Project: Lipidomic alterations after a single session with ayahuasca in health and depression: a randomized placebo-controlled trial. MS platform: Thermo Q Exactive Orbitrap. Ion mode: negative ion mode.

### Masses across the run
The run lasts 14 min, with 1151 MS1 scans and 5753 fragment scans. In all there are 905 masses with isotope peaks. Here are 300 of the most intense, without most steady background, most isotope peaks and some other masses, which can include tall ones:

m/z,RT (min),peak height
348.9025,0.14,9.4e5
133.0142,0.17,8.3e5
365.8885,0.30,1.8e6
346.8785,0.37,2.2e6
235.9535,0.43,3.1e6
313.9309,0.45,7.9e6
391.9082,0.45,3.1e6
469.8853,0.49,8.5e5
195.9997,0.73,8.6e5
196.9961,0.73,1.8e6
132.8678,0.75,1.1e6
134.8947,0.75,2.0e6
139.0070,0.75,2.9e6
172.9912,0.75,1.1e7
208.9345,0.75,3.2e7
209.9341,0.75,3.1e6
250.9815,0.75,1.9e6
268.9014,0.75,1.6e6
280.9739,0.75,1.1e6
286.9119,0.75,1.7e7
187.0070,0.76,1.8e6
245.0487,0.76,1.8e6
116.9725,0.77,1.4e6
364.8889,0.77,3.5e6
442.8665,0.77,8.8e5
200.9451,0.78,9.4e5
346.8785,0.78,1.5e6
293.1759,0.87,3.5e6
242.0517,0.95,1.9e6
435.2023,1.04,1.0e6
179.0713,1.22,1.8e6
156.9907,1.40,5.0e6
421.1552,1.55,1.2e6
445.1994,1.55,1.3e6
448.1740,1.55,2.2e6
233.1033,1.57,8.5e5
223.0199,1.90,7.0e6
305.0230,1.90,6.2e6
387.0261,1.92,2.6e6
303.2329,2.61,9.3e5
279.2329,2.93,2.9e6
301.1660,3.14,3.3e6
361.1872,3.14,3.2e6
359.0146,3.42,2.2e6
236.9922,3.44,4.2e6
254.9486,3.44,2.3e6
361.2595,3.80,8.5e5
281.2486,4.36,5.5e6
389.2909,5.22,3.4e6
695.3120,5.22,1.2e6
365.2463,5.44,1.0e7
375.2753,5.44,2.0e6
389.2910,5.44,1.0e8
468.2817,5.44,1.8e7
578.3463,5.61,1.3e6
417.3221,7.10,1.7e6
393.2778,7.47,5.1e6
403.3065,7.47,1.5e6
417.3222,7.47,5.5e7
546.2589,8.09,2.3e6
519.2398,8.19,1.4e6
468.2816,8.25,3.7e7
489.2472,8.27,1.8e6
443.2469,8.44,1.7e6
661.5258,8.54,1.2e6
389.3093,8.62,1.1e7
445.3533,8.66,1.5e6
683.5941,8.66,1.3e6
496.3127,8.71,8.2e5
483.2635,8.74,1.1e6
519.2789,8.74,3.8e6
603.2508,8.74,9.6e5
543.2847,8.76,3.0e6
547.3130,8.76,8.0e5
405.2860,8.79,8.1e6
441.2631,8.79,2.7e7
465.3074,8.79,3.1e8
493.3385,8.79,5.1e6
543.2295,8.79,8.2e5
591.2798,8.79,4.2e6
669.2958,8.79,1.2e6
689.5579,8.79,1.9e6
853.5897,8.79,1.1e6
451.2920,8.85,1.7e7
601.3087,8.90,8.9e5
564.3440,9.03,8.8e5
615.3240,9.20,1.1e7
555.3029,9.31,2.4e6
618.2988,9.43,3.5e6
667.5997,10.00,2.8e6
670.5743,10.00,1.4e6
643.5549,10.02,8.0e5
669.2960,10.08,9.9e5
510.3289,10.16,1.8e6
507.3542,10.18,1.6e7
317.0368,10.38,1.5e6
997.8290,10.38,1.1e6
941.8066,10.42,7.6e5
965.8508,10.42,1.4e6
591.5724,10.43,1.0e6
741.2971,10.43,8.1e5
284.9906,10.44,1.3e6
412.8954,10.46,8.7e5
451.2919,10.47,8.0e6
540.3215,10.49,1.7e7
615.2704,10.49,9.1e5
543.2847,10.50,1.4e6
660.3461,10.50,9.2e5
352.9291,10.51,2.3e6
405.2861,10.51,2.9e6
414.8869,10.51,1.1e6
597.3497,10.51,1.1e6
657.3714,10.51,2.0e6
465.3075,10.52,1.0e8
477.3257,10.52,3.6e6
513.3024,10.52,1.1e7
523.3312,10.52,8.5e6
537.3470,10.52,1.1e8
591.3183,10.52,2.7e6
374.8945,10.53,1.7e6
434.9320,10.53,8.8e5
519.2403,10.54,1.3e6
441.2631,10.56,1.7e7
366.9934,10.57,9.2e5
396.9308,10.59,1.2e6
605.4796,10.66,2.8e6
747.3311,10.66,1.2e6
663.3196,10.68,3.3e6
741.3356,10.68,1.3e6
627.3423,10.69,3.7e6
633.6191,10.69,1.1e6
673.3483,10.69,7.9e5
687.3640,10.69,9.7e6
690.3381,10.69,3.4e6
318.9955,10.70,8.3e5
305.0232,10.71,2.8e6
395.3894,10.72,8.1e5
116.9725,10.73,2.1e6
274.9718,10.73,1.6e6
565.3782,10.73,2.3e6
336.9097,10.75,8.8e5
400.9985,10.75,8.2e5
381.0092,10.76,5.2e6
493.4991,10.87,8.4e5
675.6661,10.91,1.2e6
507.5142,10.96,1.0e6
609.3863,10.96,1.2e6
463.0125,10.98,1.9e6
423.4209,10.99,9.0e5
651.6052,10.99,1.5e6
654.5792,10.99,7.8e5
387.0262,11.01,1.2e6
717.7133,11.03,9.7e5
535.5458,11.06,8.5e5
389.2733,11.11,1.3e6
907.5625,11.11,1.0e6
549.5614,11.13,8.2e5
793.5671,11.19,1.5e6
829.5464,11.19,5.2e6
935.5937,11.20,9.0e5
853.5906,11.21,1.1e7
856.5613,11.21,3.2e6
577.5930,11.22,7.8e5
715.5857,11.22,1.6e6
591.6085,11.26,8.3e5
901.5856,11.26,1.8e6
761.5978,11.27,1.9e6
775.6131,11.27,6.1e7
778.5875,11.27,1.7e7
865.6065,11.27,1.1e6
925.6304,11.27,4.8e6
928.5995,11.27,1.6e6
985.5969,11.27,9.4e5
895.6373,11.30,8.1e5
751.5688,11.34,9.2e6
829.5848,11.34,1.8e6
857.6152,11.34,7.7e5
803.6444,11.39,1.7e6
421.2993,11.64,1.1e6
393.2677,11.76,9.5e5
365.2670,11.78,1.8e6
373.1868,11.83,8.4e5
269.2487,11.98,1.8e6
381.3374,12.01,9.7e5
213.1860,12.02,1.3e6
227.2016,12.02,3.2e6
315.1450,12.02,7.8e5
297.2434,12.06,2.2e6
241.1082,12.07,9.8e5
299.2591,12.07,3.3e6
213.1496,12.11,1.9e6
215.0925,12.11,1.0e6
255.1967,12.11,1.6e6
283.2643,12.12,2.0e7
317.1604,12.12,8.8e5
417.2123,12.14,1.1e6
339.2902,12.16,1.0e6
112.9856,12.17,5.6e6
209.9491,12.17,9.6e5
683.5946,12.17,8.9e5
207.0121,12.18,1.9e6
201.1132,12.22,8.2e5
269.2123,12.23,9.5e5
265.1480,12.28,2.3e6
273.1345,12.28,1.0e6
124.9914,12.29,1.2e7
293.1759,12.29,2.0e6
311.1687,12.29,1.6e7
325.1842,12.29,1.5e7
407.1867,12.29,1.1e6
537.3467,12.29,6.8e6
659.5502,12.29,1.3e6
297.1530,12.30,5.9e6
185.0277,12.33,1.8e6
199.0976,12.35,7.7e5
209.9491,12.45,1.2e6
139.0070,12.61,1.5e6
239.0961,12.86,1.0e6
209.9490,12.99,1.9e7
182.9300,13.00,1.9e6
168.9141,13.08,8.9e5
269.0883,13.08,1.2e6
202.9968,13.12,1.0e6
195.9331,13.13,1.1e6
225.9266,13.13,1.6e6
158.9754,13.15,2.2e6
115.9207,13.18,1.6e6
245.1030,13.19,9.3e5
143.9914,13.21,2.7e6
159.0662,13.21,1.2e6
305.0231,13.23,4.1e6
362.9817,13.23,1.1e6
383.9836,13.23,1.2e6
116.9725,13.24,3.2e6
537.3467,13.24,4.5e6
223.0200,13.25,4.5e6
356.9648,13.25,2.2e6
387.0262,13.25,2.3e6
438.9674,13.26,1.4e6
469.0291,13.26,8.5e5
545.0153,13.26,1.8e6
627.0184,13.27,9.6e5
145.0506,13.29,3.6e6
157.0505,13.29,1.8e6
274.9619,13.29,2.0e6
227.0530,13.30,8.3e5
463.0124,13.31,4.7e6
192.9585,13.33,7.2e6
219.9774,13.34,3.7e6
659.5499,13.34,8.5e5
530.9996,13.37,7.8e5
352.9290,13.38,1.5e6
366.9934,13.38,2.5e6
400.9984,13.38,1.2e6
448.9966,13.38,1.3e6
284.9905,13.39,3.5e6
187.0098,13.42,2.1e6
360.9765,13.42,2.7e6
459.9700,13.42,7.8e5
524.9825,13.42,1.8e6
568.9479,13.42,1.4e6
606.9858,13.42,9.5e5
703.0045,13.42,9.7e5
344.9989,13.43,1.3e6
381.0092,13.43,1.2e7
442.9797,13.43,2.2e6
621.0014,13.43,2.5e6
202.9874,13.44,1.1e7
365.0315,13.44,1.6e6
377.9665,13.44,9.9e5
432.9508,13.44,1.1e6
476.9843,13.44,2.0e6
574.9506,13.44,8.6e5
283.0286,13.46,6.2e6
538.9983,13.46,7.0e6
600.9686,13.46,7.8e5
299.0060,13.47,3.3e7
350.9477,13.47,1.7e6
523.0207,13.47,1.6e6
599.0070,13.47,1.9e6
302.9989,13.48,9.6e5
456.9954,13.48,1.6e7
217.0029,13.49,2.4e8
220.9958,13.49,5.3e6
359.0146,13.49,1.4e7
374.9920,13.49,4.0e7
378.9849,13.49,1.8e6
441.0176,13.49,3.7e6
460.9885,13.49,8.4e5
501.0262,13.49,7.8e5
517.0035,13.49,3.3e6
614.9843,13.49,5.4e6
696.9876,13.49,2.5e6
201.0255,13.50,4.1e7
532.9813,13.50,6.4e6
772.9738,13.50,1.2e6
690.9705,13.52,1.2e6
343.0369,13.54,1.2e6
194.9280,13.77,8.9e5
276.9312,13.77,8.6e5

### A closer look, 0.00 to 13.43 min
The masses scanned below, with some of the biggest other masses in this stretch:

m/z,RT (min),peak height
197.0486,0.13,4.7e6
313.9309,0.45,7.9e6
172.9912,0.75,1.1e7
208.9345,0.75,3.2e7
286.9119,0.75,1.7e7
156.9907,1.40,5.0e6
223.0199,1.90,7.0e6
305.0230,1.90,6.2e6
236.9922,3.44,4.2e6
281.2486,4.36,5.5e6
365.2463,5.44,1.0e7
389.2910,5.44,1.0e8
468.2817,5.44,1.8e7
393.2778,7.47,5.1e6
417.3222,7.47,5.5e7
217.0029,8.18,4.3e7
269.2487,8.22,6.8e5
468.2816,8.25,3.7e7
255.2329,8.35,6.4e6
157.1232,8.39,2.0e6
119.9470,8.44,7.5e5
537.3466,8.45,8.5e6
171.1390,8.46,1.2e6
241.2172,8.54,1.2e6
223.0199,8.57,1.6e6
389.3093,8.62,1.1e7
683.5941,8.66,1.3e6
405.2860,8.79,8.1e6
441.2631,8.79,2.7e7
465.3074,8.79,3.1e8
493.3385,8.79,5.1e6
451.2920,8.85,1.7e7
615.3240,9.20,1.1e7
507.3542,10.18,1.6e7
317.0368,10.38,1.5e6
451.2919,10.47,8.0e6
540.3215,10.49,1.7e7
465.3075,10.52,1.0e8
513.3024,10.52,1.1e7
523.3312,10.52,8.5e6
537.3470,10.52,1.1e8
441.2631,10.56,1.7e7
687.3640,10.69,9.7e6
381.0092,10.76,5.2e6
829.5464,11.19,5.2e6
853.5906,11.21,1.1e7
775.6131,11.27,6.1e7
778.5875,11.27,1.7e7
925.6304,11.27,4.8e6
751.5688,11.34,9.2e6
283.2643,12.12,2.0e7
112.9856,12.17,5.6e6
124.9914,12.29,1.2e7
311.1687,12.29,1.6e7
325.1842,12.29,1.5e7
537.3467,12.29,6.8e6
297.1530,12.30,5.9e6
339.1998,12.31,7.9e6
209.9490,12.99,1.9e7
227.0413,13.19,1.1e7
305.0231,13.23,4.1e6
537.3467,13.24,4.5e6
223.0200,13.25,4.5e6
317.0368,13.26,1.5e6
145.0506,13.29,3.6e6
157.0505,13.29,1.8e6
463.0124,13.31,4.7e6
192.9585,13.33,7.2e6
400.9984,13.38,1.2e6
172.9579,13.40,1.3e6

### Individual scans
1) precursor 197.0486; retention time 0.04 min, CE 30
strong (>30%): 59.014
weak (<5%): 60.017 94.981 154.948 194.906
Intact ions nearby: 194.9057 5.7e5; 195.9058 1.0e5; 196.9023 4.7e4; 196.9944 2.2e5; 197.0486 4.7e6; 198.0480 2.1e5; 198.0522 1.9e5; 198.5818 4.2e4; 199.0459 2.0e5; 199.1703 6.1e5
Formula C6H14O5S ([M-H]-), rings plus double bonds: 0. No structure assigned.
Peaks:
  59.014 = C2H3O2- (loss of C4H10O3S)

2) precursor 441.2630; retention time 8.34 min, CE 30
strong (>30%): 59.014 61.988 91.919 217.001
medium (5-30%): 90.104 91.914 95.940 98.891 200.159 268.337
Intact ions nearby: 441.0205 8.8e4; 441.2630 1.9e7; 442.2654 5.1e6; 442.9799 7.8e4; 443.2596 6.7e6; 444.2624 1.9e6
Small ions: 90.104 C3H12N3-, 59.014 C2H3O2-. No confident formula. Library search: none.

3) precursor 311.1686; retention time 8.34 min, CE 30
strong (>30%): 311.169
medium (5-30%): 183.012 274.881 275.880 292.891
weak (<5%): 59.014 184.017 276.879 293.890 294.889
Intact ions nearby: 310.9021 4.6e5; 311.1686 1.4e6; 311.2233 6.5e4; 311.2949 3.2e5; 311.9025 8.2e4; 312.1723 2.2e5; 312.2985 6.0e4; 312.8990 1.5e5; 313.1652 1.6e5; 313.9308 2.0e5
Likely formula C17H28O3S ([M-H]-, ion C17H27O3S-).

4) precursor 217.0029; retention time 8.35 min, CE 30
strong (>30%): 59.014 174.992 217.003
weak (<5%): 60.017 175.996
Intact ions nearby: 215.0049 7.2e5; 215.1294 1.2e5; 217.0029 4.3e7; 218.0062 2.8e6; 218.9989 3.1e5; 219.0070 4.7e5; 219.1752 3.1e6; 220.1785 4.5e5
Losses from the precursor: C2H2O to 174.992. Small ions: 59.014 C2H3O2-. No confident formula. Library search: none.

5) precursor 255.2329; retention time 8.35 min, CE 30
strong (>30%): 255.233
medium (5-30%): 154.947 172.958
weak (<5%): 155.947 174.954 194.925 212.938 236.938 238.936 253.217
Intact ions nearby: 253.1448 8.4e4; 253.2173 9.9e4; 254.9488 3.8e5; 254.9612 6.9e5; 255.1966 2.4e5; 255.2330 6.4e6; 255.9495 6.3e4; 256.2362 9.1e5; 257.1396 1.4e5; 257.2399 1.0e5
Composition C16H31O2-; not identified further.

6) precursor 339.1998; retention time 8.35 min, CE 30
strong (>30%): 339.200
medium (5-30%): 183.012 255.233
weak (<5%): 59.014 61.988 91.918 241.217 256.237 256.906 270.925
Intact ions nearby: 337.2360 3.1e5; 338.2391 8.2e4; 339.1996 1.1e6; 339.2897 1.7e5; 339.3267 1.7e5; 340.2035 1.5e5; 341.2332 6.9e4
Ion formula probably C19H31O3S-.

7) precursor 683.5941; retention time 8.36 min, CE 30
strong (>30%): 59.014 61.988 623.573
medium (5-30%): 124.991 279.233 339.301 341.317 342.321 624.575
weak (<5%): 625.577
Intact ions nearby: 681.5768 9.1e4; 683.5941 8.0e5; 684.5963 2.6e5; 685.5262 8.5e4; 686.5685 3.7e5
Losses from the precursor: C2H4O2 to 623.573. Formula candidates: C40H79N2O6-, score 0.87. Under C40H79N2O6-: fragment formulas: 623.573 C38H75N2O4-, 341.317 C20H41N2O2-, 339.301 C20H39N2O2-, 279.233 C18H31O2-, 59.014 C2H3O2-. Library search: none.

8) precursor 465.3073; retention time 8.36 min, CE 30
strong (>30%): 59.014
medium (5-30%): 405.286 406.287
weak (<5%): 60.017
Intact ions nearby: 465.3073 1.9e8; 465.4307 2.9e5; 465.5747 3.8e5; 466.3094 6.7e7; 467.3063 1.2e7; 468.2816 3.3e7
Losses from the precursor: C2H4O2 to 405.286. Formula candidates: C23H45O9-, score 0.80. Under C23H45O9-: fragments: 405.286 C21H41O7-, 59.014 C2H3O2-. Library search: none.

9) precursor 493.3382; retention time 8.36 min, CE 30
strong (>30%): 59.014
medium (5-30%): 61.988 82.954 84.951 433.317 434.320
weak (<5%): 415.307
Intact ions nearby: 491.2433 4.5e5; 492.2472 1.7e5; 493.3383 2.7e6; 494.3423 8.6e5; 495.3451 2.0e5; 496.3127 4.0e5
Losses from the precursor: C2H4O2 to 433.317. Formula candidates: C25H49O9-, score 0.84. Under C25H49O9-: fragment formulas: 433.317 C23H45O7-, 59.014 C2H3O2-. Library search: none.

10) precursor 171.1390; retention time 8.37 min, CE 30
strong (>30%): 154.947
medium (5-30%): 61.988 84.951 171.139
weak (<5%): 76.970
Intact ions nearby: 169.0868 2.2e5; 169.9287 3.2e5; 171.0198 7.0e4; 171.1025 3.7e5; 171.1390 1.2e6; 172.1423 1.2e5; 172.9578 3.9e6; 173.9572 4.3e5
Likely formula C10H20O2 ([M-H]-, ion C10H19O2-). Some main peaks are unassigned, so the spectrum may be mixed.

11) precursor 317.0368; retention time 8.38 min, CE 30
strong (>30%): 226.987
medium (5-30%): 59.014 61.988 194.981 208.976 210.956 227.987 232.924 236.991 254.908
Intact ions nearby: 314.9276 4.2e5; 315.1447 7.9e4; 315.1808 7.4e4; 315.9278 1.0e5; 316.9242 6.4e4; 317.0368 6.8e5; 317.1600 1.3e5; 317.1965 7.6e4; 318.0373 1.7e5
Likely inorganic or metal-containing ion. Confidence 0.80.

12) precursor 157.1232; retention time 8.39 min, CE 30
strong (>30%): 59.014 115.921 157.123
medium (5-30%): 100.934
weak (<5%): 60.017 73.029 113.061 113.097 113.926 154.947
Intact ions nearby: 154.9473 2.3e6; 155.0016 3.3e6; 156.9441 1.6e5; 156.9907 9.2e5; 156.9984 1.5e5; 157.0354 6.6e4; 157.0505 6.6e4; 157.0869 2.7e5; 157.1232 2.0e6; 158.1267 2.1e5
Likely formula C9H18O2 ([M-H]-, ion C9H17O2-). Confidence 0.75.
Peaks:
  59.014 = C2H3O2- (loss of C7H14)
  113.061 = C6H9O2- (loss of C3H8)
  157.123 = precursor

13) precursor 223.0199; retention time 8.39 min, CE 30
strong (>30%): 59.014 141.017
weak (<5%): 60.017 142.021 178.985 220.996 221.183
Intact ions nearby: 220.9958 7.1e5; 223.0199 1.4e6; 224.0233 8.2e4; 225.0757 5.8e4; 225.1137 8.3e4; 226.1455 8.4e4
Probably not a sample metabolite as such: salt cluster ion, C6H9O6Na2-. Confidence 0.97.

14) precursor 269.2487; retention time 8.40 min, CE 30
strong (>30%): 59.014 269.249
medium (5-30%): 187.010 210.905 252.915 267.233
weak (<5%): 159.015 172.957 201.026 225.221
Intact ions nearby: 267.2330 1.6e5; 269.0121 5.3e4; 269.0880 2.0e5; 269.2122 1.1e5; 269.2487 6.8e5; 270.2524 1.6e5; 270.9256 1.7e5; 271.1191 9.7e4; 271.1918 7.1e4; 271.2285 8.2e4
Likely formula C17H34O2 ([M-H]-, ion C17H33O2-).

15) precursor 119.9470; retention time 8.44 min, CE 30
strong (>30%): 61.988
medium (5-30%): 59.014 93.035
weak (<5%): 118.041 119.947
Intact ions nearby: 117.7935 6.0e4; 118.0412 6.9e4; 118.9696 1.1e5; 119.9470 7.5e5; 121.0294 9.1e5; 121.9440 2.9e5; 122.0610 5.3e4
No confident formula. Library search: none.

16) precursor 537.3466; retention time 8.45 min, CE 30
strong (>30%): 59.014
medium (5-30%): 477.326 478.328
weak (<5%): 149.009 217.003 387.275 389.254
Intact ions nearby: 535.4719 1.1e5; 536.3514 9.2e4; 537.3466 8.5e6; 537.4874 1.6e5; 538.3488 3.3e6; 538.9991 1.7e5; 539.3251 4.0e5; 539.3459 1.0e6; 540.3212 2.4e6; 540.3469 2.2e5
Losses from the precursor: C2H4O2 to 477.326. Small ions: 59.014 C2H3O2-. Formula candidates: C27H53O8S-, score 0.22. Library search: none.

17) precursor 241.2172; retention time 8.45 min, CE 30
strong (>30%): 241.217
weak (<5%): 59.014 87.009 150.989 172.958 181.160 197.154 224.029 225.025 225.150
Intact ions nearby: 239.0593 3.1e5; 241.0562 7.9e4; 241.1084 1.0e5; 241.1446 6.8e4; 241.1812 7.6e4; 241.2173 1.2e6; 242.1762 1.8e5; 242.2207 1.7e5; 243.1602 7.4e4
Ion formula probably C15H29O2-.

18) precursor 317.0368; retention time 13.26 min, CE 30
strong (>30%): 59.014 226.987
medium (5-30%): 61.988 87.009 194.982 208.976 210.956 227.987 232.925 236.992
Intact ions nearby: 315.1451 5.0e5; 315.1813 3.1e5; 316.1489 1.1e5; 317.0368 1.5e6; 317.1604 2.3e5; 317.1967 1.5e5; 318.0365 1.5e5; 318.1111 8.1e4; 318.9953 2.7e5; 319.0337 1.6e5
Likely inorganic or metal-containing ion. Confidence 0.80.

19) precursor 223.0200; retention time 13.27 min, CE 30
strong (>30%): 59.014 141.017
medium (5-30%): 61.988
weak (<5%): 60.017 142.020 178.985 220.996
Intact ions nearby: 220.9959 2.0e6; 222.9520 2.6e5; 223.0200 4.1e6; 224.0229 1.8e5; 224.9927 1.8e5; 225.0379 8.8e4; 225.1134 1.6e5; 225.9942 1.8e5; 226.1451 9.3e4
Probably not a sample metabolite as such: salt cluster ion, C6H9O6Na2-. Confidence 0.97.

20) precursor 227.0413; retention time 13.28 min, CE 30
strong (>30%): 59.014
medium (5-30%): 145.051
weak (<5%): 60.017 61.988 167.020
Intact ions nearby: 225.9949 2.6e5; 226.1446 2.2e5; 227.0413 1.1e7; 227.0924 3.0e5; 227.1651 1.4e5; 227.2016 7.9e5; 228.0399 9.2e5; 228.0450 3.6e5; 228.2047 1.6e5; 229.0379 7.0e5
Formula candidates: C6H11O9-, score 0.81. The first would be C6H12O9 as [M-H]-. Under C6H11O9-: assigned ions: 167.020 C4H7O7-, 59.014 C2H3O2-. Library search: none.

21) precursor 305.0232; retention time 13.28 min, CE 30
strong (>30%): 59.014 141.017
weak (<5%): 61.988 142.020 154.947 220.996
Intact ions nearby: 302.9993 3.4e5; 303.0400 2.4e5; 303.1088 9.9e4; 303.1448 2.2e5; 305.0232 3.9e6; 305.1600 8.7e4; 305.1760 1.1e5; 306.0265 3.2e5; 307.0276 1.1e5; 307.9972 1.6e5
Probably not a sample metabolite as such: salt cluster ion, C8H12O8Na3-. Confidence 0.97.

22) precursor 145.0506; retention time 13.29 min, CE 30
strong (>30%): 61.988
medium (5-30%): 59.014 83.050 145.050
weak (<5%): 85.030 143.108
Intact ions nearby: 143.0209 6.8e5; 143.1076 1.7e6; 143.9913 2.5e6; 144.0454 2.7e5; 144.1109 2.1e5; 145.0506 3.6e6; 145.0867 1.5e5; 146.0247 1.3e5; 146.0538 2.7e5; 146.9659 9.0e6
Composition C6H9O4-; not identified further. Some main peaks are unassigned, so the spectrum may be mixed.

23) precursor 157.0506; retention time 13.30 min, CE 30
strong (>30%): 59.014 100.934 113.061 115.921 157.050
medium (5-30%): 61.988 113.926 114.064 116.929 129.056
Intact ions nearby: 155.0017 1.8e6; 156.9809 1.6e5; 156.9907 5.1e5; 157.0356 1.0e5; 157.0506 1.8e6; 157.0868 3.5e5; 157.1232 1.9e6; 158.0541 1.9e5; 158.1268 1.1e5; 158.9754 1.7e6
Likely formula C7H10O4 ([M-H]-, ion C7H9O4-). Confidence 0.81. The spectrum may be mixed.
Peaks:
  59.014 = C2H3O2- (loss of C5H6O2)
  113.061 = C6H9O2- (loss of CO2)
  129.056 = C6H9O3- (loss of CO)
  157.050 = precursor

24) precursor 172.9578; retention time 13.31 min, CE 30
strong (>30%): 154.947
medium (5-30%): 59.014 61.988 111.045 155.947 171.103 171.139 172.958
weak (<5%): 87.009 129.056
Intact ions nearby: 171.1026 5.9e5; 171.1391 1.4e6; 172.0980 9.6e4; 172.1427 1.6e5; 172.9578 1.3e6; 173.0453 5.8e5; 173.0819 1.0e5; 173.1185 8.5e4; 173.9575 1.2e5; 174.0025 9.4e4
Losses from the precursor: H2O to 154.947. No confident formula. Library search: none.

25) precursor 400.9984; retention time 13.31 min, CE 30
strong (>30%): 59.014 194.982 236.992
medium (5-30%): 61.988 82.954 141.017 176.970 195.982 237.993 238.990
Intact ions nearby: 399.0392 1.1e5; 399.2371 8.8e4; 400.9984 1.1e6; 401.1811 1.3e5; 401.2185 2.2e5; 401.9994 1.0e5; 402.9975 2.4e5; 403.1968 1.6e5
Small ions: 59.014 C2H3O2-. No confident formula. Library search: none.

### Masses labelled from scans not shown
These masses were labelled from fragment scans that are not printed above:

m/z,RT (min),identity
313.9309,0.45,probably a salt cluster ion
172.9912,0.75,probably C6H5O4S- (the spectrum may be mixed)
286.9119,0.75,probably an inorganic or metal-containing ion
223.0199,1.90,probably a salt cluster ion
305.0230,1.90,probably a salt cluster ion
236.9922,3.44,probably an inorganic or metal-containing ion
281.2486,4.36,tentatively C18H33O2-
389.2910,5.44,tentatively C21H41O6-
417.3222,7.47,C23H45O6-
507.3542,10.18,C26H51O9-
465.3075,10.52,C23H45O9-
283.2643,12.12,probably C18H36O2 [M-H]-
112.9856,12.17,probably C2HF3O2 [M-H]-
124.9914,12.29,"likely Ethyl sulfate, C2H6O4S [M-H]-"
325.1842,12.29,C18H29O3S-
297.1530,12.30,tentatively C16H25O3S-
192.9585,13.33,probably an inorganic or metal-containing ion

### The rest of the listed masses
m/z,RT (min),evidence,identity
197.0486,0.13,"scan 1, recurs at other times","probably C6H14O5S [M-H]- (perhaps background, or a peak's tail)"
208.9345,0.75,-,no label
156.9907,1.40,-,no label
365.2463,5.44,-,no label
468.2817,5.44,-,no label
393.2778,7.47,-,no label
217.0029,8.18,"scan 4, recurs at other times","no label (perhaps background, or a peak's tail)"
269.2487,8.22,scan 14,probably C17H34O2 [M-H]-
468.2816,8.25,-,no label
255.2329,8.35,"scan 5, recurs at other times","probably C16H31O2- (perhaps background, or a peak's tail)"
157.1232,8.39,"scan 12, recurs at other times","probably C9H18O2 [M-H]- (perhaps background, or a peak's tail)"
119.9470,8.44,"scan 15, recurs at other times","no label (perhaps background, or a peak's tail)"
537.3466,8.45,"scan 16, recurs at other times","no label (perhaps background, or a peak's tail)"
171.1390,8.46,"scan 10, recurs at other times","probably C10H20O2 [M-H]- (the spectrum may be mixed) (perhaps background, or a peak's tail)"
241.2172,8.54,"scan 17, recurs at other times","tentatively C15H29O2- (perhaps background, or a peak's tail)"
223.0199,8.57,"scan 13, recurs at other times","probably a salt cluster ion (perhaps background, or a peak's tail)"
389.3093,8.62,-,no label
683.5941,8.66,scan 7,no label
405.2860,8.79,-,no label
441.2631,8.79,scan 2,no label
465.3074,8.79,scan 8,no label
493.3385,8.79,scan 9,no label
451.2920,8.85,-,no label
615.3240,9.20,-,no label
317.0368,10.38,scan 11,probably an inorganic or metal-containing ion
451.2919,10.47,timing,probably [M+HCOO]- of the molecule that gives 465.3075 (C21H42O7)
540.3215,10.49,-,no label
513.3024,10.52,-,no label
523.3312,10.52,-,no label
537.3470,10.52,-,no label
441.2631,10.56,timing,probably [M+Cl]- of the molecule that gives 465.3075 (C21H42O7)
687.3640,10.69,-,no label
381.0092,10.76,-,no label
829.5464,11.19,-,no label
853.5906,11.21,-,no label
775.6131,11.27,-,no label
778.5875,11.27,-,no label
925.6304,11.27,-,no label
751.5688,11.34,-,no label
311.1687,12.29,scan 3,probably C17H28O3S [M-H]-
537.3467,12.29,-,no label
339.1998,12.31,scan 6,tentatively C19H31O3S-
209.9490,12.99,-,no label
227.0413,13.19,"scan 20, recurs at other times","no label (perhaps background, or a peak's tail)"
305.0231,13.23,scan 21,probably a salt cluster ion
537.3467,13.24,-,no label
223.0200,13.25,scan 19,probably a salt cluster ion
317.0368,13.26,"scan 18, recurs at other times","probably an inorganic or metal-containing ion (perhaps background, or a peak's tail)"
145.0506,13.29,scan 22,probably C6H9O4- (the spectrum may be mixed)
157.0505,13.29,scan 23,probably C7H10O4 [M-H]- (the spectrum may be mixed)
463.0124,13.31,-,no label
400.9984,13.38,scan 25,no label
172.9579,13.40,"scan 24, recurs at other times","no label (perhaps background, or a peak's tail)"

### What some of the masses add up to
- At 10.52 min, 3 masses probably come from one molecule, C21H42O7: 465.3075 [M+CH3COO]-, 451.2919 [M+HCOO]- and 441.2631 [M+Cl]-.